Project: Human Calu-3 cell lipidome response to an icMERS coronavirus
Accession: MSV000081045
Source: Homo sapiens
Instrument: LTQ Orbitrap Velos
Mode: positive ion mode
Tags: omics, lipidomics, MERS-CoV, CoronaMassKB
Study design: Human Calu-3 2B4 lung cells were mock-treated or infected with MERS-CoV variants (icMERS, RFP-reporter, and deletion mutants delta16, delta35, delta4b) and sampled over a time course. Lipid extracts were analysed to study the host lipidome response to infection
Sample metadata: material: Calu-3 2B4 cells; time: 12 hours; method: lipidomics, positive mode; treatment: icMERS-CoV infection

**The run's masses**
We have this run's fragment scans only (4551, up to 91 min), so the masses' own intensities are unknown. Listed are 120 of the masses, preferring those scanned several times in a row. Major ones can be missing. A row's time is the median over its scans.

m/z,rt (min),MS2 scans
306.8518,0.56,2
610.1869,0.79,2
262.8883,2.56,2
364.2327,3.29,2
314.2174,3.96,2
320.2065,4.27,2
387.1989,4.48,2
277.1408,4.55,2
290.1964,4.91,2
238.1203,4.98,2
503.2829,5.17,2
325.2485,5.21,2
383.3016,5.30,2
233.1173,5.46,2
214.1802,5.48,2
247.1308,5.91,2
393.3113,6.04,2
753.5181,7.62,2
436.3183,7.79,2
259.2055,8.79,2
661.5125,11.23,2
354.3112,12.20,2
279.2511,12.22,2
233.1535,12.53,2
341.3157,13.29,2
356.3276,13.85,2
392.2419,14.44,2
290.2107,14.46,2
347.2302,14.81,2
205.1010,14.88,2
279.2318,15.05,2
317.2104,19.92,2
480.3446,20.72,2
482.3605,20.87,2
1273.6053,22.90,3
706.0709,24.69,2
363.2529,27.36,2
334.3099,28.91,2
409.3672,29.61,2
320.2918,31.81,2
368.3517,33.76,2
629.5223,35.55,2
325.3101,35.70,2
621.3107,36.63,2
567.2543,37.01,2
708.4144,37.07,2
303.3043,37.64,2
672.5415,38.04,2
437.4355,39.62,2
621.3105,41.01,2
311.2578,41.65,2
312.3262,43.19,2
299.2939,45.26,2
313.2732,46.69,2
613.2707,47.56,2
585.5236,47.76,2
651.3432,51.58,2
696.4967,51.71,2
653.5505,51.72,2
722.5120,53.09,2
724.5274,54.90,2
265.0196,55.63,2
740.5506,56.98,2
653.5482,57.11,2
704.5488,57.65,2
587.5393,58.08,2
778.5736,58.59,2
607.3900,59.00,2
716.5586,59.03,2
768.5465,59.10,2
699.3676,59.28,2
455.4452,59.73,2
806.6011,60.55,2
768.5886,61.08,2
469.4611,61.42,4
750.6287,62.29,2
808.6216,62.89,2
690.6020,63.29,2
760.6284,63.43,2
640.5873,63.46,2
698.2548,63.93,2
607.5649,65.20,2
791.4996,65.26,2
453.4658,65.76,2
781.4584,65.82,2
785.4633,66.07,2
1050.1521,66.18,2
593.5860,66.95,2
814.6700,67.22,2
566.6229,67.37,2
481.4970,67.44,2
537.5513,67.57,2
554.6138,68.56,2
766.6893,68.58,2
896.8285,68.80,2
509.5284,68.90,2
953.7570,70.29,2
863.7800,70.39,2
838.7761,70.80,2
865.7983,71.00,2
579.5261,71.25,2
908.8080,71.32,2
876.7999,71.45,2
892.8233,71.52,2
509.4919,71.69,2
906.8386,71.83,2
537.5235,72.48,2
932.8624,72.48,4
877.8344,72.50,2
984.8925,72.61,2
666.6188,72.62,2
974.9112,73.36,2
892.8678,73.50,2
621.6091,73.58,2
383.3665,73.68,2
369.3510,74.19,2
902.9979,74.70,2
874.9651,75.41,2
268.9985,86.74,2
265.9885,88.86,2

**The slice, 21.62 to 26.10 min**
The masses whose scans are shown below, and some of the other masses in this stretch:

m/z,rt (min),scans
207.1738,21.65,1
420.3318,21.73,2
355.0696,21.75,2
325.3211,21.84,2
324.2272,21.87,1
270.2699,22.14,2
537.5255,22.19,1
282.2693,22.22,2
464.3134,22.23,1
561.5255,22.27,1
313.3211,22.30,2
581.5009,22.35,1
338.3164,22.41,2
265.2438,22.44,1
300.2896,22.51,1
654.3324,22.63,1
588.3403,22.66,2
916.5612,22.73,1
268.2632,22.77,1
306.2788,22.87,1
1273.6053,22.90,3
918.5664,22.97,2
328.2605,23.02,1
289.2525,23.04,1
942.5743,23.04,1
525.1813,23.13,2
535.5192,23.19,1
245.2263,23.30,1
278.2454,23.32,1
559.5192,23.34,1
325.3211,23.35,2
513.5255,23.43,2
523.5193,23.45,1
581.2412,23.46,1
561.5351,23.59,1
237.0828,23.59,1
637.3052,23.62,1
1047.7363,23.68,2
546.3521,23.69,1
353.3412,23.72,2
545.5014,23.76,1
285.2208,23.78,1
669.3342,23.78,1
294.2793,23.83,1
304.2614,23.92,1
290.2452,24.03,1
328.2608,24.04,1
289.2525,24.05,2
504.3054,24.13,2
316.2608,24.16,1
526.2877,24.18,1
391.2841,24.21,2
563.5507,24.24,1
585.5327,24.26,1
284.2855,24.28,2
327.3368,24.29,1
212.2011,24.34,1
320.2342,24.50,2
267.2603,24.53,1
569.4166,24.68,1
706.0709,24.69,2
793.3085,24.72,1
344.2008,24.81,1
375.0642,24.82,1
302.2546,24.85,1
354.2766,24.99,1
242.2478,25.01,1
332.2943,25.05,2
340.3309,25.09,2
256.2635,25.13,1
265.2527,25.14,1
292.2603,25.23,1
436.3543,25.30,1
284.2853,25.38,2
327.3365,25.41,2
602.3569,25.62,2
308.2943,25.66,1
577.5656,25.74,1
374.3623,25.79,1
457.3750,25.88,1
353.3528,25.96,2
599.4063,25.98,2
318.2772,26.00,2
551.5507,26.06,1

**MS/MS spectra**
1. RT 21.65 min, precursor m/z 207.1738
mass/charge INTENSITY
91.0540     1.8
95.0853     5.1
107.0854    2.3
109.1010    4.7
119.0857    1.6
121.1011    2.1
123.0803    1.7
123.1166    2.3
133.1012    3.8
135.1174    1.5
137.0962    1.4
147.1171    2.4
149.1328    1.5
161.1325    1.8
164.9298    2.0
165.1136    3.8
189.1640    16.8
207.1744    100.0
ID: C14H23O+; most likely C14H22O as [M+H]+. No structure assigned.

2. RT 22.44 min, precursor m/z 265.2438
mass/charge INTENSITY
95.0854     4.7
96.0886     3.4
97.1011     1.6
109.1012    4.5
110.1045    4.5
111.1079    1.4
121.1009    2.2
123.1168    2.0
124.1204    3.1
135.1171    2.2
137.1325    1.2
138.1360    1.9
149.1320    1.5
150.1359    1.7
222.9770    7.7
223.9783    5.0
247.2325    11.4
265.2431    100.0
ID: Precursor loses H2O to 247.2325.

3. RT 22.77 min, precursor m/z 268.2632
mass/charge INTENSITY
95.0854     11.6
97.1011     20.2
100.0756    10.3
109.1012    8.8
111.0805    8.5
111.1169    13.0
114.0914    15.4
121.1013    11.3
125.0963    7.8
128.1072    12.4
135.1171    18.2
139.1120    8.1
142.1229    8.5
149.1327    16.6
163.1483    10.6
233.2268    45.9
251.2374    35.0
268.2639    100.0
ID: Precursor loses NH3 to 251.2374, H2O + NH3 to 233.2268. Likely the lipid FA 17:1 amide (C17H33NO, [M+H]+).

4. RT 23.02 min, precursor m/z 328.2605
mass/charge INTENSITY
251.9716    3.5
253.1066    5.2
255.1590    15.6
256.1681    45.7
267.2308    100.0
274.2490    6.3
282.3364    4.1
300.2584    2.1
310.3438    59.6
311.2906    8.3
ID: The ion is C20H35NNaO+. Another ion of the same compound would help confirm this. Much of the strong signal is not assigned to this ion.

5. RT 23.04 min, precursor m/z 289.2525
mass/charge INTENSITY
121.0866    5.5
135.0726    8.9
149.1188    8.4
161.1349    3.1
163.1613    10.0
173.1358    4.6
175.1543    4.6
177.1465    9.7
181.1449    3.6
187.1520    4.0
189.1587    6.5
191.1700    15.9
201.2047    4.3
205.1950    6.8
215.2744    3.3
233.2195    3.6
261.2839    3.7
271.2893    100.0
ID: The ion is C20H33O+. A better scan would help confirm this. Much of the strong signal is not assigned to this ion.

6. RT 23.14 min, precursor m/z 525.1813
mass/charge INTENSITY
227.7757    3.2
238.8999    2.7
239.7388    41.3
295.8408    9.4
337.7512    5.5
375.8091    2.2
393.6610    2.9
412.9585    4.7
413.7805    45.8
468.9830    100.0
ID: Ion formula probably C25H35O8P2+. A better scan would help confirm this.

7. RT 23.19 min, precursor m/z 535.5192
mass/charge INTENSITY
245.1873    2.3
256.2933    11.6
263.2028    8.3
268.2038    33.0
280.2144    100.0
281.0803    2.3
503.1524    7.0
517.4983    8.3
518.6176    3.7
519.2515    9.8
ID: Ion formula probably C34H67N2O2+. Another ion of the same compound would help confirm this.

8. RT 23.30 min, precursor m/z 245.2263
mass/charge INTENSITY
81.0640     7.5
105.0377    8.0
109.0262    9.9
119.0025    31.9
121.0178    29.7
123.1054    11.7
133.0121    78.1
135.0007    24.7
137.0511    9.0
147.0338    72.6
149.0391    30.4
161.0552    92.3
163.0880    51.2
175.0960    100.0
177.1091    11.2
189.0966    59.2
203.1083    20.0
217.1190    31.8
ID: The ion is C18H29+. A better scan would help confirm this. Much of the strong signal is not assigned to this ion.

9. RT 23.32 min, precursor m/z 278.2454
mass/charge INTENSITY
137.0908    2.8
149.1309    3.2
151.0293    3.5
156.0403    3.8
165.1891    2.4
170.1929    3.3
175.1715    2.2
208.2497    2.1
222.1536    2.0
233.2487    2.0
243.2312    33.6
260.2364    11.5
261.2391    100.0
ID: Ion formula probably C16H33NNaO+. Another ion of the same compound would help confirm this. Much of the strong signal is not assigned to this ion.

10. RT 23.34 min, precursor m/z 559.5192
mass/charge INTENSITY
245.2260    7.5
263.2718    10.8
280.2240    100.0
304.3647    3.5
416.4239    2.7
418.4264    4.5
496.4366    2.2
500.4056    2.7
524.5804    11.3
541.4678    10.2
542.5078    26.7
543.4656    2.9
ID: The ion is C36H67N2O2+. A better scan would help confirm this. Much of the strong signal is not assigned to this ion.

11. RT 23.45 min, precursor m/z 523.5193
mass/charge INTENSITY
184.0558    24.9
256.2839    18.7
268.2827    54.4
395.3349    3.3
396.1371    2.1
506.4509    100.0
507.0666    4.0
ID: Ion formula probably C33H67N2O2+. A better scan would help confirm this. Much of the strong signal is not assigned to this ion.

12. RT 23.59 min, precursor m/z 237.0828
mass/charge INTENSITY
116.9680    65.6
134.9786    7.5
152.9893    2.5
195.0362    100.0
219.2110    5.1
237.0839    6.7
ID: Reads as inorganic or metal-containing ion.

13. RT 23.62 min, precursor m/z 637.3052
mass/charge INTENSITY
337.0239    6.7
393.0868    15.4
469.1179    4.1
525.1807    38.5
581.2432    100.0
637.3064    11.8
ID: Precursor loses C4H8 to 581.2432. Tentative formulas, best first: C29H49O15+ 0.72. Top candidate: [M+H]+ of C29H48O15.

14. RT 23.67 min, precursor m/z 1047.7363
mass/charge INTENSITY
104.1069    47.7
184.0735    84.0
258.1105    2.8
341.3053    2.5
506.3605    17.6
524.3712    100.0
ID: The ion is C52H109N2O14P2+. Likely class: Glycerophospholipids.

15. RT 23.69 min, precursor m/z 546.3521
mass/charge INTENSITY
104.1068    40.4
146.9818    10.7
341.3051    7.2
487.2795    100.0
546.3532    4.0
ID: LPC 18:0, C26H54NO7P, [M+Na]+ (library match). Belongs to lysophosphatidylcholine.

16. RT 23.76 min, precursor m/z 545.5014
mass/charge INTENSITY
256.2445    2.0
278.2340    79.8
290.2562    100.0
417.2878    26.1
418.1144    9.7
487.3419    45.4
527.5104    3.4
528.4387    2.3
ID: Ion formula probably C33H66N2NaO2+. Another ion of the same compound would help confirm this.

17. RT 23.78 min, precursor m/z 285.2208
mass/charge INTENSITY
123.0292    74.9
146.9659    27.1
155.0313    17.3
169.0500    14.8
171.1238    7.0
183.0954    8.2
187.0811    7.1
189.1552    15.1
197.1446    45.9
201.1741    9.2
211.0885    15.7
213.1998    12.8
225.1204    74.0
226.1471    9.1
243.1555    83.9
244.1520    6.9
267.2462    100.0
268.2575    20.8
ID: The ion is C20H29O+. A better scan would help confirm this. Much of the strong signal is not assigned to this ion.

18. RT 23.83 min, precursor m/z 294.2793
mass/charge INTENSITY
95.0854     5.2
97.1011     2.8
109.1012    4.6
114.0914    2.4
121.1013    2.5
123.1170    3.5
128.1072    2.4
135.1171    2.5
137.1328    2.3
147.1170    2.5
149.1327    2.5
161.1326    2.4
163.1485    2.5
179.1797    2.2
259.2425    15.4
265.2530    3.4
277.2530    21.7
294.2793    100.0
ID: Precursor loses NH3 to 277.2530, H2O + NH3 to 259.2425. Likely the lipid FA 19:2 amide (C19H35NO, [M+H]+).

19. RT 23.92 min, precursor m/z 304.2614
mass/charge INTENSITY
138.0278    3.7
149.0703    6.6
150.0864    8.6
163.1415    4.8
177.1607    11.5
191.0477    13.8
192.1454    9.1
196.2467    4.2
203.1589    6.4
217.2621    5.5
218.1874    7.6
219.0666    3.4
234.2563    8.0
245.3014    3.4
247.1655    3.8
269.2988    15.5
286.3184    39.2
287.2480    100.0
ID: The ion is C18H35NNaO+. Another ion of the same compound would help confirm this. Much of the strong signal is not assigned to this ion.

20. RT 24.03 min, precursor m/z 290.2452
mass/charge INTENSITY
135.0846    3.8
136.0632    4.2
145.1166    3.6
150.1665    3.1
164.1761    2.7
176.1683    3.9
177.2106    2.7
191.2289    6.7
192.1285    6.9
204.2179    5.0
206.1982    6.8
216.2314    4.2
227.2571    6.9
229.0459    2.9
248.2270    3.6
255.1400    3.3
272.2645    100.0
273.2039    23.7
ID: Ion formula probably C17H33NNaO+. Another ion of the same compound would help confirm this. Much of the strong signal is not assigned to this ion.

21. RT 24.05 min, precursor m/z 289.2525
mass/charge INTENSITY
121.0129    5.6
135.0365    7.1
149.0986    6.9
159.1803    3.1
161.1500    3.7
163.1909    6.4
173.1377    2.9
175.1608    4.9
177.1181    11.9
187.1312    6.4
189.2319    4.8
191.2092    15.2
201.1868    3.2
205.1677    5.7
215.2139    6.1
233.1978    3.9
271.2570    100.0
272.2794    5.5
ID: The ion is C20H33O+. A better scan would help confirm this. Much of the strong signal is not assigned to this ion.

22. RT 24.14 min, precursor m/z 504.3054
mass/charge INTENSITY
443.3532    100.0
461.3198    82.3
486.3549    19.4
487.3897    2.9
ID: The ion is C23H48NNaO7P+. A better scan would help confirm this. Much of the strong signal is not assigned to this ion.

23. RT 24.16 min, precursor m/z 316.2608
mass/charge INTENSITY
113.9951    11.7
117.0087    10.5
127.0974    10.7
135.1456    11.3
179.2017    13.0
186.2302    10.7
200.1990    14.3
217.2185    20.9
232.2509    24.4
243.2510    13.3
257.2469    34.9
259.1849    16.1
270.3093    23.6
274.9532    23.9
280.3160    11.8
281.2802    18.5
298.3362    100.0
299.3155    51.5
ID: Ion formula probably C19H35NNaO+. Another ion of the same compound would help confirm this. Much of the strong signal is not assigned to this ion.

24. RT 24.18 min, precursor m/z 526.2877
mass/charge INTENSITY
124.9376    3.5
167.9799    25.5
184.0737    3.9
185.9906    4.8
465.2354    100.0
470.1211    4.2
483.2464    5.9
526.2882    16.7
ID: Tentative formulas, best first: C27H41N3NaO6+ 0.09.

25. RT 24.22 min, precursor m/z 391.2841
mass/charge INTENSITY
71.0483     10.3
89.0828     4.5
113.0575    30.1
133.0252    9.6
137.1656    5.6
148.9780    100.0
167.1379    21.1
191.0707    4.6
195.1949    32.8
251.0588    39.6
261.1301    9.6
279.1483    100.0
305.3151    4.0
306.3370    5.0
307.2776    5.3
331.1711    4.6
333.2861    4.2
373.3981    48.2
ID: Ion formula probably C24H39O4+. Much of the strong signal is not assigned to this ion.

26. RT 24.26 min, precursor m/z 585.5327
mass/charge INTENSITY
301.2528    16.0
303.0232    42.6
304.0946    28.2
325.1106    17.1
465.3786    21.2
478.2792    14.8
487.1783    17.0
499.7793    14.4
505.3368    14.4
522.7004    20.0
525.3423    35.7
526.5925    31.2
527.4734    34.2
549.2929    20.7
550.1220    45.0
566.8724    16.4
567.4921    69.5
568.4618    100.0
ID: The ion is C36H70N2NaO2+. Another ion of the same compound would help confirm this. Much of the strong signal is not assigned to this ion.

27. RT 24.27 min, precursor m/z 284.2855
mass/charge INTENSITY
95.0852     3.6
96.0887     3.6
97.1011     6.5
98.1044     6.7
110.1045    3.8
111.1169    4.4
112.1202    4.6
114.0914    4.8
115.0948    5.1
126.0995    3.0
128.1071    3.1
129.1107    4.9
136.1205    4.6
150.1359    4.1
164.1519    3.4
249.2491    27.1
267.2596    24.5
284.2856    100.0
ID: Precursor loses NH3 to 267.2596, H2O + NH3 to 249.2491.

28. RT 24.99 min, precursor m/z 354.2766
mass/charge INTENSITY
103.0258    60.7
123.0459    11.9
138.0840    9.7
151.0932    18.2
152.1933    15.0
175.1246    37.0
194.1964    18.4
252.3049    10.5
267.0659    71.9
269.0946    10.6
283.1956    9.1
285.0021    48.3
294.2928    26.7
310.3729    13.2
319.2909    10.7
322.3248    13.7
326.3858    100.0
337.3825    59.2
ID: The ion is C22H37NNaO+. Another ion of the same compound would help confirm this.

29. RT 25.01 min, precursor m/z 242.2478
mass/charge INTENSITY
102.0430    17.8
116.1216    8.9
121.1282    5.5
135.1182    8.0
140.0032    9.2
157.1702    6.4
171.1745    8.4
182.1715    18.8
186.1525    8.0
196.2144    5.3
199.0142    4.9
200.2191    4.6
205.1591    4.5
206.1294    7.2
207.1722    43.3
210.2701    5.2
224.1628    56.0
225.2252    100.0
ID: Ion formula probably C15H32NO+.

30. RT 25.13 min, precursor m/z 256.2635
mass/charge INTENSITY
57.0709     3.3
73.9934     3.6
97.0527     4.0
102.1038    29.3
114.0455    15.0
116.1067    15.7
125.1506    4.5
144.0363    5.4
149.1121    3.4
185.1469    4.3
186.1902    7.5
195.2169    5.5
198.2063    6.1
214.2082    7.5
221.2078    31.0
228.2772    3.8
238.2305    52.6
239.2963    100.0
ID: Ion formula probably C16H34NO+.

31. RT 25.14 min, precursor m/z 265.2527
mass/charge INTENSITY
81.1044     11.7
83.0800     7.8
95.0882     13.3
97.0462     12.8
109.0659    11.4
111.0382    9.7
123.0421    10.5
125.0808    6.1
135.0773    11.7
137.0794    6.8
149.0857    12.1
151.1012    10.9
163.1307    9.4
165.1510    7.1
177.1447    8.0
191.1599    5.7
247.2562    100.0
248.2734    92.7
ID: The ion is C18H33O+. A better scan would help confirm this. Much of the strong signal is not assigned to this ion.

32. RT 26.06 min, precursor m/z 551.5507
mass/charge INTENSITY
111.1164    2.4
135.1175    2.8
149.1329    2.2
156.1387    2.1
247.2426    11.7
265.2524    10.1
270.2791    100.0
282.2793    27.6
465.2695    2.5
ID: The ion is C35H71N2O2+.

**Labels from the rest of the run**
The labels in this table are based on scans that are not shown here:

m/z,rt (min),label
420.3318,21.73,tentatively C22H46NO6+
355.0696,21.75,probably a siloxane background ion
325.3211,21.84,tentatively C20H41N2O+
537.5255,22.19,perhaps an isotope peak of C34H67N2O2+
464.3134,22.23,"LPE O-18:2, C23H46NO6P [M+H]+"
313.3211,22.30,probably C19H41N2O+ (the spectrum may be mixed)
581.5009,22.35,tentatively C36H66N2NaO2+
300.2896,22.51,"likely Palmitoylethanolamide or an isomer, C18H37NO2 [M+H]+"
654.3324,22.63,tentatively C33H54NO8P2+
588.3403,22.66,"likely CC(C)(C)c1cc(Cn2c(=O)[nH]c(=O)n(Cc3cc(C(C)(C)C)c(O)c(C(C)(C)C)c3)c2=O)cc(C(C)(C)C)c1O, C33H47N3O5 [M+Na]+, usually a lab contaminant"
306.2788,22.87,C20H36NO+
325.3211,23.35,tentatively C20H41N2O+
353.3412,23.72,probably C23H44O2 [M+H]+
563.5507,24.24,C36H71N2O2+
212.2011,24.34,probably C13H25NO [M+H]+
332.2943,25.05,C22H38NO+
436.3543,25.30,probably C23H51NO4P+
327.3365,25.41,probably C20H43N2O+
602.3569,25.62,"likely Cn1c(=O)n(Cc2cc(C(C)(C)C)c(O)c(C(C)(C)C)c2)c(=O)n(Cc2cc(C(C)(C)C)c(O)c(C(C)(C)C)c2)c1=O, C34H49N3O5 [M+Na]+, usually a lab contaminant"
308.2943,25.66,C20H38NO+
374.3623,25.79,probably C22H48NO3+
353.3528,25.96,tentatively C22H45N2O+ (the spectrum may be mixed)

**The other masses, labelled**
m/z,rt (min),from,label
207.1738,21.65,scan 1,probably C14H22O [M+H]+
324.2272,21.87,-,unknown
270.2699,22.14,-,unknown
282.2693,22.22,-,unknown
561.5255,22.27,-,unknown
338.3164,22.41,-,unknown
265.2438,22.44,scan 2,unknown
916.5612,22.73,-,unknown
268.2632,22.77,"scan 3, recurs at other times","likely FA 17:1 amide, C17H33NO [M+H]+, usually a lab contaminant (perhaps background, or a peak's tail)"
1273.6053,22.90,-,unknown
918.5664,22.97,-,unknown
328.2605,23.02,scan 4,probably C20H35NNaO+ (the spectrum may be mixed)
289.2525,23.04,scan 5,probably C20H33O+ (the spectrum may be mixed)
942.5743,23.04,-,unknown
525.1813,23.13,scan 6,tentatively C25H35O8P2+
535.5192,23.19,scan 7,tentatively C34H67N2O2+
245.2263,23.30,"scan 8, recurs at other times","probably C18H29+ (the spectrum may be mixed) (perhaps background, or a peak's tail)"
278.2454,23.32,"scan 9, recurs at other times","tentatively C16H33NNaO+ (the spectrum may be mixed) (perhaps background, or a peak's tail)"
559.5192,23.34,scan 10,probably C36H67N2O2+ (the spectrum may be mixed)
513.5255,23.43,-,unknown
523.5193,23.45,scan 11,tentatively C33H67N2O2+ (the spectrum may be mixed)
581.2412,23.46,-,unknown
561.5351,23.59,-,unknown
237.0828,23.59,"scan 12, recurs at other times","probably an inorganic or metal-containing ion (perhaps background, or a peak's tail)"
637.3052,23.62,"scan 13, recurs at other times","unknown (perhaps background, or a peak's tail)"
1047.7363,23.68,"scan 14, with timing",probably [2M+H]+ of the molecule that gives 546.3521 (putatively LPC 18:0)
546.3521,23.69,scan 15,"putatively LPC 18:0, C26H54NO7P [M+Na]+"
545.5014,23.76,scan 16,tentatively C33H66N2NaO2+
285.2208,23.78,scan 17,probably C20H29O+ (the spectrum may be mixed)
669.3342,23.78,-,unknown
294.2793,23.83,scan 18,"likely FA 19:2 amide, C19H35NO [M+H]+"
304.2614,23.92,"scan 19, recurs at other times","probably C18H35NNaO+ (the spectrum may be mixed) (perhaps background, or a peak's tail)"
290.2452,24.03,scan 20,tentatively C17H33NNaO+ (the spectrum may be mixed)
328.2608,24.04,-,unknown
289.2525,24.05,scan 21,probably C20H33O+ (the spectrum may be mixed)
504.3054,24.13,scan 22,probably C23H48NNaO7P+ (the spectrum may be mixed)
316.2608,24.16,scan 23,tentatively C19H35NNaO+ (the spectrum may be mixed)
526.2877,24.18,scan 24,unknown
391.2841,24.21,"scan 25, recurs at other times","tentatively C24H39O4+ (the spectrum may be mixed) (perhaps background, or a peak's tail)"
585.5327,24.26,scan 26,probably C36H70N2NaO2+ (the spectrum may be mixed)
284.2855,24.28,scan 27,unknown
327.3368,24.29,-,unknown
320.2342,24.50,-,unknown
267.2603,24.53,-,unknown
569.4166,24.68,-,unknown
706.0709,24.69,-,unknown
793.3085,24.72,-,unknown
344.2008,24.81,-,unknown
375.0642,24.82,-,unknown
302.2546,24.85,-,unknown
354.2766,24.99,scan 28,probably C22H37NNaO+
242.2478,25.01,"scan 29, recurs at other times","tentatively C15H32NO+ (perhaps background, or a peak's tail)"
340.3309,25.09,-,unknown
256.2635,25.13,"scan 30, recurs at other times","tentatively C16H34NO+ (perhaps background, or a peak's tail)"
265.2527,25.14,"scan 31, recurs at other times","probably C18H33O+ (the spectrum may be mixed) (perhaps background, or a peak's tail)"
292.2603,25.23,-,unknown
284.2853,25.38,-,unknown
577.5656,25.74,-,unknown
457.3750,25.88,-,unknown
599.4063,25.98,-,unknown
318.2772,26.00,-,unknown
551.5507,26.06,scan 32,C35H71N2O2+

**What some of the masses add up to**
- At 23.69 min, 2 masses probably come from one molecule, putatively LPC 18:0 (C26H54NO7P): 546.3521 [M+Na]+ and 1047.7363 [2M+H]+.